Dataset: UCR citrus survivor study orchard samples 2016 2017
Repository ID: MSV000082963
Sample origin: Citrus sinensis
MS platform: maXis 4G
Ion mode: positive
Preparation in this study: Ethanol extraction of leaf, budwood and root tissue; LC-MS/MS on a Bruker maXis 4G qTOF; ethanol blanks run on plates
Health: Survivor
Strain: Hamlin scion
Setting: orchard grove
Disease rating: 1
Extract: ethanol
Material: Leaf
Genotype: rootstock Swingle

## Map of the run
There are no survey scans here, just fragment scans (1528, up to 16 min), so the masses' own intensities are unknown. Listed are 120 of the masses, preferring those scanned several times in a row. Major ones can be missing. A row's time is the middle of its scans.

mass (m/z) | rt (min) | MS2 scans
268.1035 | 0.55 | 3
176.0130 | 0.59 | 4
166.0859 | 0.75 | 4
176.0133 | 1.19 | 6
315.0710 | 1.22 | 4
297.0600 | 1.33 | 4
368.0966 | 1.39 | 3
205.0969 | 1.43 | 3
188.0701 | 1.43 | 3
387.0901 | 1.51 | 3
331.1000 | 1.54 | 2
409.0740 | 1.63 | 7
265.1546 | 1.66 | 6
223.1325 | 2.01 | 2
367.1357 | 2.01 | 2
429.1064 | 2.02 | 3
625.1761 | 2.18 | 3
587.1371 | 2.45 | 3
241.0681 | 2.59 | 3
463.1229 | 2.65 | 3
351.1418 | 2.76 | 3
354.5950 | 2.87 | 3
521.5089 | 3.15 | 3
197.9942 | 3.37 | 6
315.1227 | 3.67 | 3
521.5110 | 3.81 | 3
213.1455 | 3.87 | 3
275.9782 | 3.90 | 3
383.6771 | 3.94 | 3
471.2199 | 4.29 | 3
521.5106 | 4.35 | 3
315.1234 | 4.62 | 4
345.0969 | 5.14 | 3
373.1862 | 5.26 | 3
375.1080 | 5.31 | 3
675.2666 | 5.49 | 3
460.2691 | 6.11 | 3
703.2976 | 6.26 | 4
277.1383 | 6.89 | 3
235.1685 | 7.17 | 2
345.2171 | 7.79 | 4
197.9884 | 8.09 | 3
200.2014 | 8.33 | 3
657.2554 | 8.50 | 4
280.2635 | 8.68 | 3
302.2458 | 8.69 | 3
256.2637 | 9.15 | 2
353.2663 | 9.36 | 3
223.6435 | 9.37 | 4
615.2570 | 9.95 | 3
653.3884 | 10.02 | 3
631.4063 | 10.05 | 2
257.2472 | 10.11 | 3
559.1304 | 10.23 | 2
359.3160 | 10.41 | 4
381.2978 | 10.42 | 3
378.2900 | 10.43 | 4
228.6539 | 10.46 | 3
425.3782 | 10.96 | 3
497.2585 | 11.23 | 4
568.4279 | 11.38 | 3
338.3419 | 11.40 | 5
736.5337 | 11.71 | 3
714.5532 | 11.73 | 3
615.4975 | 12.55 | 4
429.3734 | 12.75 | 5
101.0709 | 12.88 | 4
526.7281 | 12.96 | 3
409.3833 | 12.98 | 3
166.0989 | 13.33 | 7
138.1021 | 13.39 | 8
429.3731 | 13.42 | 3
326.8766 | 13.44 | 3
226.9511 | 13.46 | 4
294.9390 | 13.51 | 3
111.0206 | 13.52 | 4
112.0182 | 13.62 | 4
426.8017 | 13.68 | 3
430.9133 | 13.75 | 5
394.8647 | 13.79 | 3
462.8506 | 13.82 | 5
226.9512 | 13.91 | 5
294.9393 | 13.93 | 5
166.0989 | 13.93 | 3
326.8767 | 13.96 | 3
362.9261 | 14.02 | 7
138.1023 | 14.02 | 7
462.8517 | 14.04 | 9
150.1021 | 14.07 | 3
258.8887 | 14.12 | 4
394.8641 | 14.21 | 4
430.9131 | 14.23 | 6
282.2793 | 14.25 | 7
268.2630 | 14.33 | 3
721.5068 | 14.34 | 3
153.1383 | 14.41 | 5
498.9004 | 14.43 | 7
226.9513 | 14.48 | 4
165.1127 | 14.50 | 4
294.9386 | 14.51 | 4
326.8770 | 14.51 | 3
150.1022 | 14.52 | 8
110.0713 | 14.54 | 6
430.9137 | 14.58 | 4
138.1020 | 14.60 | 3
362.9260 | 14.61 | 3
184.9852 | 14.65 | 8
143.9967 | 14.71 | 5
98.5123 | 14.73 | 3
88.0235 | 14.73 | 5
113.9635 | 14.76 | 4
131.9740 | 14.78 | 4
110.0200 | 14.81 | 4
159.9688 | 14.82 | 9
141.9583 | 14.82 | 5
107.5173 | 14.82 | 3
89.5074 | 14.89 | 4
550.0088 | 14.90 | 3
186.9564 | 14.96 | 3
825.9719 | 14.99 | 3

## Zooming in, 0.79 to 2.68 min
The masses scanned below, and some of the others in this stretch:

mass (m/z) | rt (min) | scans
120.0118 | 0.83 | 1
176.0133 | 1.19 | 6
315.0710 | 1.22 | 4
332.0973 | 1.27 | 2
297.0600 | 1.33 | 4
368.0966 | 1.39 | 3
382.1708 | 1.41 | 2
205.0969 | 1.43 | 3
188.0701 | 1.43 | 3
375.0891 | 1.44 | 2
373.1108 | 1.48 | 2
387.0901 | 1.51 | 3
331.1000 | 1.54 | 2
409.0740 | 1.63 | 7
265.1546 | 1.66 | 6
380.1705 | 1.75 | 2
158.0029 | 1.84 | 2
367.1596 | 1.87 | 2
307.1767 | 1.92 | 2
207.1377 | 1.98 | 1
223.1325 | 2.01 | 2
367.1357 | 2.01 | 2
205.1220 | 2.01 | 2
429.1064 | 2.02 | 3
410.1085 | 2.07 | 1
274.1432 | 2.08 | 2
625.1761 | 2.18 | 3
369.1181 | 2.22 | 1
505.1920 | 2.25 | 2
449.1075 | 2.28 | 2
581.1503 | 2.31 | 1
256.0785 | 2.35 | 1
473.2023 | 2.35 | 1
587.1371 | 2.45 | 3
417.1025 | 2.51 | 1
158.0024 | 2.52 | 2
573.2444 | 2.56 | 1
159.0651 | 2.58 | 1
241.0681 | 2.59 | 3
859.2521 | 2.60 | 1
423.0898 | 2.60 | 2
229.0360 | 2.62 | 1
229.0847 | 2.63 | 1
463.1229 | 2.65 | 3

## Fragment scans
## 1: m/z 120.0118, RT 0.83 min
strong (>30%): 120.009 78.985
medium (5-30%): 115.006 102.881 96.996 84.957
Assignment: Likely inorganic or metal-containing ion. (p = 0.80)

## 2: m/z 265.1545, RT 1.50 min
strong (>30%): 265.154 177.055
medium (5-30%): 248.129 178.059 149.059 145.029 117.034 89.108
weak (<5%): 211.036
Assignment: Tentative: Feruloylputrescine (C14H20N2O3, [M+H]+), COc1cc(C=CC(=O)NCCCCN)ccc1O, or a close isomer. Class: Phenylpropanoids and polyketides / Cinnamic acids and derivatives.
Assigned peaks: 265.154 = C14H21N2O3+ (precursor) | 248.129 = C14H18NO3+ | 177.055 = C10H9O3+ | 149.059 = C9H9O2+ | 145.029 = C9H5O2+ | 117.034 = C8H5O+ | 89.108 = C4H13N2+

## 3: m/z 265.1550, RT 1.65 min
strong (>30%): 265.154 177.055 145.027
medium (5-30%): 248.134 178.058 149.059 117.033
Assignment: Neutral formula C14H20N2O3 ([M+H]+); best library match Feruloylputrescine, SMILES COc1cc(C=CC(=O)NCCCCN)ccc1O. Belongs to Cinnamic acids and derivatives.
Assigned peaks: 265.154 = C14H21N2O3+ (precursor) | 177.055 = C10H9O3+ feruloyl acylium | 149.059 = C9H9O2+ (piece *C=Cc1ccc(O)c(OC)c1) | 145.027 = C9H5O2+ | 117.033 = C8H5O+

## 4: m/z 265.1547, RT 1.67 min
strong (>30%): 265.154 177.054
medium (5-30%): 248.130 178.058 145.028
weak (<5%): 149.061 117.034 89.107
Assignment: [M+H]+, C14H20N2O3, COc1cc(C=CC(=O)NCCCCN)ccc1O, Feruloylputrescine [level 2]. Class: Phenylpropanoids and polyketides > Cinnamic acids and derivatives.
Assigned peaks: 265.154 = C14H21N2O3+ (precursor) | 177.054 = C10H9O3+ feruloyl acylium | 149.061 = C9H9O2+ (piece *C=Cc1ccc(O)c(OC)c1) | 145.028 = C9H5O2+ | 117.034 = C8H5O+ | 89.107 = C4H13N2+ (piece *NCCCCN)

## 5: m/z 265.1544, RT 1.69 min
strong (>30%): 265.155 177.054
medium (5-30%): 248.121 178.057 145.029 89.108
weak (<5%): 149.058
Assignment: Level 2: Feruloylputrescine | C14H20N2O3 | [M+H]+ | COc1cc(C=CC(=O)NCCCCN)ccc1O. Belongs to Phenylpropanoids and polyketides / Cinnamic acids and derivatives.
Assigned peaks: 265.155 = C14H21N2O3+ (precursor) | 177.054 = C10H9O3+ feruloyl acylium | 149.058 = C9H9O2+ (piece *C=Cc1ccc(O)c(OC)c1) | 145.029 = C9H5O2+ | 89.108 = C4H13N2+ (piece *NCCCCN)

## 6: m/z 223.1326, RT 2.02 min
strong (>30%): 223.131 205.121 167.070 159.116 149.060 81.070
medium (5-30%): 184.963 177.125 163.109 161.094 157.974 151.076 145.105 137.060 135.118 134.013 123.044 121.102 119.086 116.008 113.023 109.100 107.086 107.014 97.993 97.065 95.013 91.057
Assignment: The ion is C13H19O3+. (p = 1.00).
Assigned peaks: 223.131 = C13H19O3+ (precursor) | 205.121 = C13H17O2+ | 167.070 = C9H11O3+ | 159.116 = C12H15+ | 151.076 = C9H11O2+ | 149.060 = C9H9O2+ | 137.060 = C8H9O2+ | 135.118 = C10H15+ | 123.044 = C7H7O2+ | 121.102 = C9H13+ | 119.086 = C9H11+ | 113.023 = C5H5O3+ | 109.100 = C8H13+ | 107.086 = C8H11+ | 97.065 = C6H9O+ | 95.013 = C5H3O2+ | 81.070 = C6H9+

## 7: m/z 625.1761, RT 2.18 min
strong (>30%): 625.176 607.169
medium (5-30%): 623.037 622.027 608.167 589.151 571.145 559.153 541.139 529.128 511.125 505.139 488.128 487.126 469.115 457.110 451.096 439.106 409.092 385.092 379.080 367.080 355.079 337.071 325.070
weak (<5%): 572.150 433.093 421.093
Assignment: The ion is C28H33O16+. (p = 1.00).
Assigned peaks: 625.176 = C28H33O16+ (precursor) | 607.169 = C28H31O15+ | 589.151 = C28H29O14+ | 571.145 = C28H27O13+ | 469.115 = C17H25O15+ | 457.110 = C23H21O10+ | 439.106 = C16H23O14+ | 385.092 = C20H17O8+ | 367.080 = C20H15O7+ | 355.079 = C19H15O7+ | 337.071 = C19H13O6+ | 325.070 = C18H13O6+

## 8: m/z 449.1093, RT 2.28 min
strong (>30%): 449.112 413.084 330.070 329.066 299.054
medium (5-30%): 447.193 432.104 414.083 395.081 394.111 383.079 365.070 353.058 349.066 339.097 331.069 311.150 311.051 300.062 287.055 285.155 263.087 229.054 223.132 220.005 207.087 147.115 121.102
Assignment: The ion is C21H21O11+. (p = 0.99).
Assigned peaks: 449.112 = C21H21O11+ (precursor) | 413.084 = C21H17O9+ | 383.079 = C20H15O8+ | 329.066 = C17H13O7+ | 299.054 = C16H11O6+ | 287.055 = C15H11O6+ | 229.054 = C6H13O9+ | 121.102 = C9H13+

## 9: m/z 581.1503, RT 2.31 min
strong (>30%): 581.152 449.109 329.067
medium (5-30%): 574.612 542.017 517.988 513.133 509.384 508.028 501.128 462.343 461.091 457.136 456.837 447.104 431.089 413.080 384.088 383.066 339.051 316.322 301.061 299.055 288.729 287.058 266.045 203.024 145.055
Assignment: The ion is C26H29O15+.

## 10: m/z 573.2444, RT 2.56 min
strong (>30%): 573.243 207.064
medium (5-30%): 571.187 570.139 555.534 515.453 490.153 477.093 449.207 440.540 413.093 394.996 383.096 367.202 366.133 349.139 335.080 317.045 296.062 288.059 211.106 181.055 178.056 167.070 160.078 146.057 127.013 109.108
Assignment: Ion formula probably C29H37N2O10+. A better scan would help confirm this. (p = 0.70).
Assigned peaks: 573.243 = C29H37N2O10+ (precursor) | 449.207 = C26H29N2O5+ | 383.096 = C17H19O10+ | 366.133 = C21H20NO5+ | 349.139 = C17H21N2O6+ | 296.062 = C9H14NO10+ | 211.106 = C10H15N2O3+ | 207.064 = C11H11O4+ | 167.070 = C9H11O3+ | 127.013 = C4H3N2O3+

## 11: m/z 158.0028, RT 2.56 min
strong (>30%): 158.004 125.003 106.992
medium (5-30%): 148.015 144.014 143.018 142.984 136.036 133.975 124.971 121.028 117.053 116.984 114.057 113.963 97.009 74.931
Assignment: Likely inorganic or metal-containing ion. A better scan would help confirm this. (p = 0.76)

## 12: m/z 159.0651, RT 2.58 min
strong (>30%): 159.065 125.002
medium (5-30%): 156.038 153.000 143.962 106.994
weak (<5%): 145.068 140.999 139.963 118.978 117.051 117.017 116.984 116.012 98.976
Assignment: Ion formula probably C7H11O4+.

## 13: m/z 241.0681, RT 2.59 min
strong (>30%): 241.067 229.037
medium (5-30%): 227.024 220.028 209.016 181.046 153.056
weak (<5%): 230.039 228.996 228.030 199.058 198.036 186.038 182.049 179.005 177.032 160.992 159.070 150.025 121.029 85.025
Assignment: The ion is C9H14NaO6+.

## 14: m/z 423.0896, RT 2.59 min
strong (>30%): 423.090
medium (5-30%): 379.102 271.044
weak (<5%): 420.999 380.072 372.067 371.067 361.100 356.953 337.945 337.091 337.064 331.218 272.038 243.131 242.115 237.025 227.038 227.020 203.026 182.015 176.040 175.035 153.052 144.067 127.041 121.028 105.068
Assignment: Ion formula probably C17H20NaO11+. A better scan would help confirm this. (p = 0.69).
Assigned peaks: 423.090 = C17H20NaO11+ (precursor) | 379.102 = C16H20NaO9+ | 237.025 = C7H9O9+ | 227.038 = C6H11O9+ | 227.020 = C9H7O7+ | 175.035 = C8H8NaO3+ | 153.052 = C6H10NaO3+ | 121.028 = C7H5O2+

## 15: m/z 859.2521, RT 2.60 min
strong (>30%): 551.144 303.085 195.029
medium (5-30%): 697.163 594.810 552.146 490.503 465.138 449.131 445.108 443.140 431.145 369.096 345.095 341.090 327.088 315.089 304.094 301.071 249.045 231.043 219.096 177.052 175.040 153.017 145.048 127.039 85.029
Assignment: Ion formula probably C37H47O23+. (p = 0.82).
Assigned peaks: 697.163 = C30H33O19+ | 465.138 = C22H25O11+ | 445.108 = C29H17O5+ | 369.096 = C20H17O7+ | 345.095 = C18H17O7+ | 327.088 = C18H15O6+ | 315.089 = C10H19O11+ | 303.085 = C16H15O6+ | 301.071 = C16H13O6+ | 195.029 = C9H7O5+ | 175.040 = C10H7O3+ | 153.017 = C7H5O4+ | 145.048 = C6H9O4+ | 127.039 = C6H7O3+ | 85.029 = C4H5O2+

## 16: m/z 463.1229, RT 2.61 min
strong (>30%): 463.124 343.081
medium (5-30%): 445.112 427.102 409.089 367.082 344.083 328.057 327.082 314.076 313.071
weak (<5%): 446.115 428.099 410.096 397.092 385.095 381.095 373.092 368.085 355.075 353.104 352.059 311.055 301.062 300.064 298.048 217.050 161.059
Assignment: The ion is C22H23O11+. (p = 1.00). Class: Flavonoids.
Assigned peaks: 463.124 = C22H23O11+ (precursor) | 445.112 = C22H21O10+ | 427.102 = C22H19O9+ | 409.089 = C22H17O8+ | 397.092 = C21H17O8+ | 381.095 = C21H17O7+ | 373.092 = C19H17O8+ | 367.082 = C20H15O7+ | 343.081 = C18H15O7+ | 313.071 = C17H13O6+ | 311.055 = C17H11O6+ | 217.050 = C12H9O4+ | 161.059 = C10H9O2+

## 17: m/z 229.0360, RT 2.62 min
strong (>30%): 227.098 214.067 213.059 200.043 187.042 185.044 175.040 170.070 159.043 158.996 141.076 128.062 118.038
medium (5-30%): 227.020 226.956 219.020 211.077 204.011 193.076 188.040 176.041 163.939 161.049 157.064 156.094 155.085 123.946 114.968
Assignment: Small ions: 141.076 C5H9N4O+. No confident formula. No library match.

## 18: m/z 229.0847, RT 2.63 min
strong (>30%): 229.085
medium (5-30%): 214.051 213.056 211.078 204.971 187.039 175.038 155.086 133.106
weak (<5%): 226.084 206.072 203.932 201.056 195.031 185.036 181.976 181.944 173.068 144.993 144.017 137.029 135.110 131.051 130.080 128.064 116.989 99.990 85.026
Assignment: Ion formula probably C14H13O3+.

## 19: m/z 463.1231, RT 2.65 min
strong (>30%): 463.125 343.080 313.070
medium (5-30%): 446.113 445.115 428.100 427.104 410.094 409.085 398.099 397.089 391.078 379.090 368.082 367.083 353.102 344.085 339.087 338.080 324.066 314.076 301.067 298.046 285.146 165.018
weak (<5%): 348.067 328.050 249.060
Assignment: The ion is C22H23O11+. (p = 1.00). Class: Flavonoids.
Assigned peaks: 463.125 = C22H23O11+ (precursor) | 445.115 = C22H21O10+ | 427.104 = C22H19O9+ | 397.089 = C21H17O8+ | 391.078 = C22H15O7+ | 367.083 = C20H15O7+ | 353.102 = C20H17O6+ | 343.080 = C18H15O7+ | 339.087 = C19H15O6+ | 313.070 = C17H13O6+ | 285.146 = C18H21O3+ | 249.060 = C9H13O8+ | 165.018 = C8H5O4+

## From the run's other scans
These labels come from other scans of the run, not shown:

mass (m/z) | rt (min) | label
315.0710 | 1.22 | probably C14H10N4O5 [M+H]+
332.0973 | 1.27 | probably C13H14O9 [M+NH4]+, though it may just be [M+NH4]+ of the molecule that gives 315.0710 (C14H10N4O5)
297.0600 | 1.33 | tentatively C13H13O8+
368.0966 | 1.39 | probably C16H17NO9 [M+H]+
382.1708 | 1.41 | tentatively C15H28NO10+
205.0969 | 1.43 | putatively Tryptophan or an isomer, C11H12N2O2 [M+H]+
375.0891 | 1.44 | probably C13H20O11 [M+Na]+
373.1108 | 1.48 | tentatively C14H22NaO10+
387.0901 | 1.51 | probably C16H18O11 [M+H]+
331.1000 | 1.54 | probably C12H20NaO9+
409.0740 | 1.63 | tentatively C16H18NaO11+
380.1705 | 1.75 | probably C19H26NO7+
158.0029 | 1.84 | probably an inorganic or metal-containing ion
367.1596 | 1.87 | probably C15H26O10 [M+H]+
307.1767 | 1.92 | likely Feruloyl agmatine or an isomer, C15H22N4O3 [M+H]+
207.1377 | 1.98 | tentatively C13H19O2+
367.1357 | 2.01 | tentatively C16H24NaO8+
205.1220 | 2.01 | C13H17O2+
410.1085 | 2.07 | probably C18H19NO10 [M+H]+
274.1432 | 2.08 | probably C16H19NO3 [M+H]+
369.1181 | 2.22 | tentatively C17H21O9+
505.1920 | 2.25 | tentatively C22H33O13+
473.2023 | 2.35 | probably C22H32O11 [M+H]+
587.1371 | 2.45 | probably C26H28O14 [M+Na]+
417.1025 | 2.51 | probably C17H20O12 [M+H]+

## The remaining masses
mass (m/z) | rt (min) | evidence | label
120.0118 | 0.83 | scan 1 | probably an inorganic or metal-containing ion
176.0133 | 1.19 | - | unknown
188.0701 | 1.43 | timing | probably [M+H-NH3]+ of the molecule that gives 205.0969 (putatively Tryptophan or an isomer)
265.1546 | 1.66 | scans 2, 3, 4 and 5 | putatively Feruloylputrescine, C14H20N2O3 [M+H]+
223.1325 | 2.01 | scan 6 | C13H19O3+
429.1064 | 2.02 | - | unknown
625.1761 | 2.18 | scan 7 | C28H33O16+
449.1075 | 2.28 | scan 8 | C21H21O11+
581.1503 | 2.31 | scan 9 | probably C26H29O15+
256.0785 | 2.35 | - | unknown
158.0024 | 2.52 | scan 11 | probably an inorganic or metal-containing ion
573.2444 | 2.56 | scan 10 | tentatively C29H37N2O10+
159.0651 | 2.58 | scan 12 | tentatively C7H11O4+
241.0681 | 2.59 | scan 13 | probably C9H14NaO6+
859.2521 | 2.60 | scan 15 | tentatively C37H47O23+
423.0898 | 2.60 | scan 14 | tentatively C17H20NaO11+
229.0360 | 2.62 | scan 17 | unknown
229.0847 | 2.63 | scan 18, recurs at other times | tentatively C14H13O3+ (perhaps background, or a peak's tail)
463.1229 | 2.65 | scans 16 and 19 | C22H23O11+

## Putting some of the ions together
- At 1.43 min, 2 masses probably come from one molecule, putatively Tryptophan or an isomer (C11H12N2O2): 205.0969 [M+H]+ and 188.0701 [M+H-NH3]+.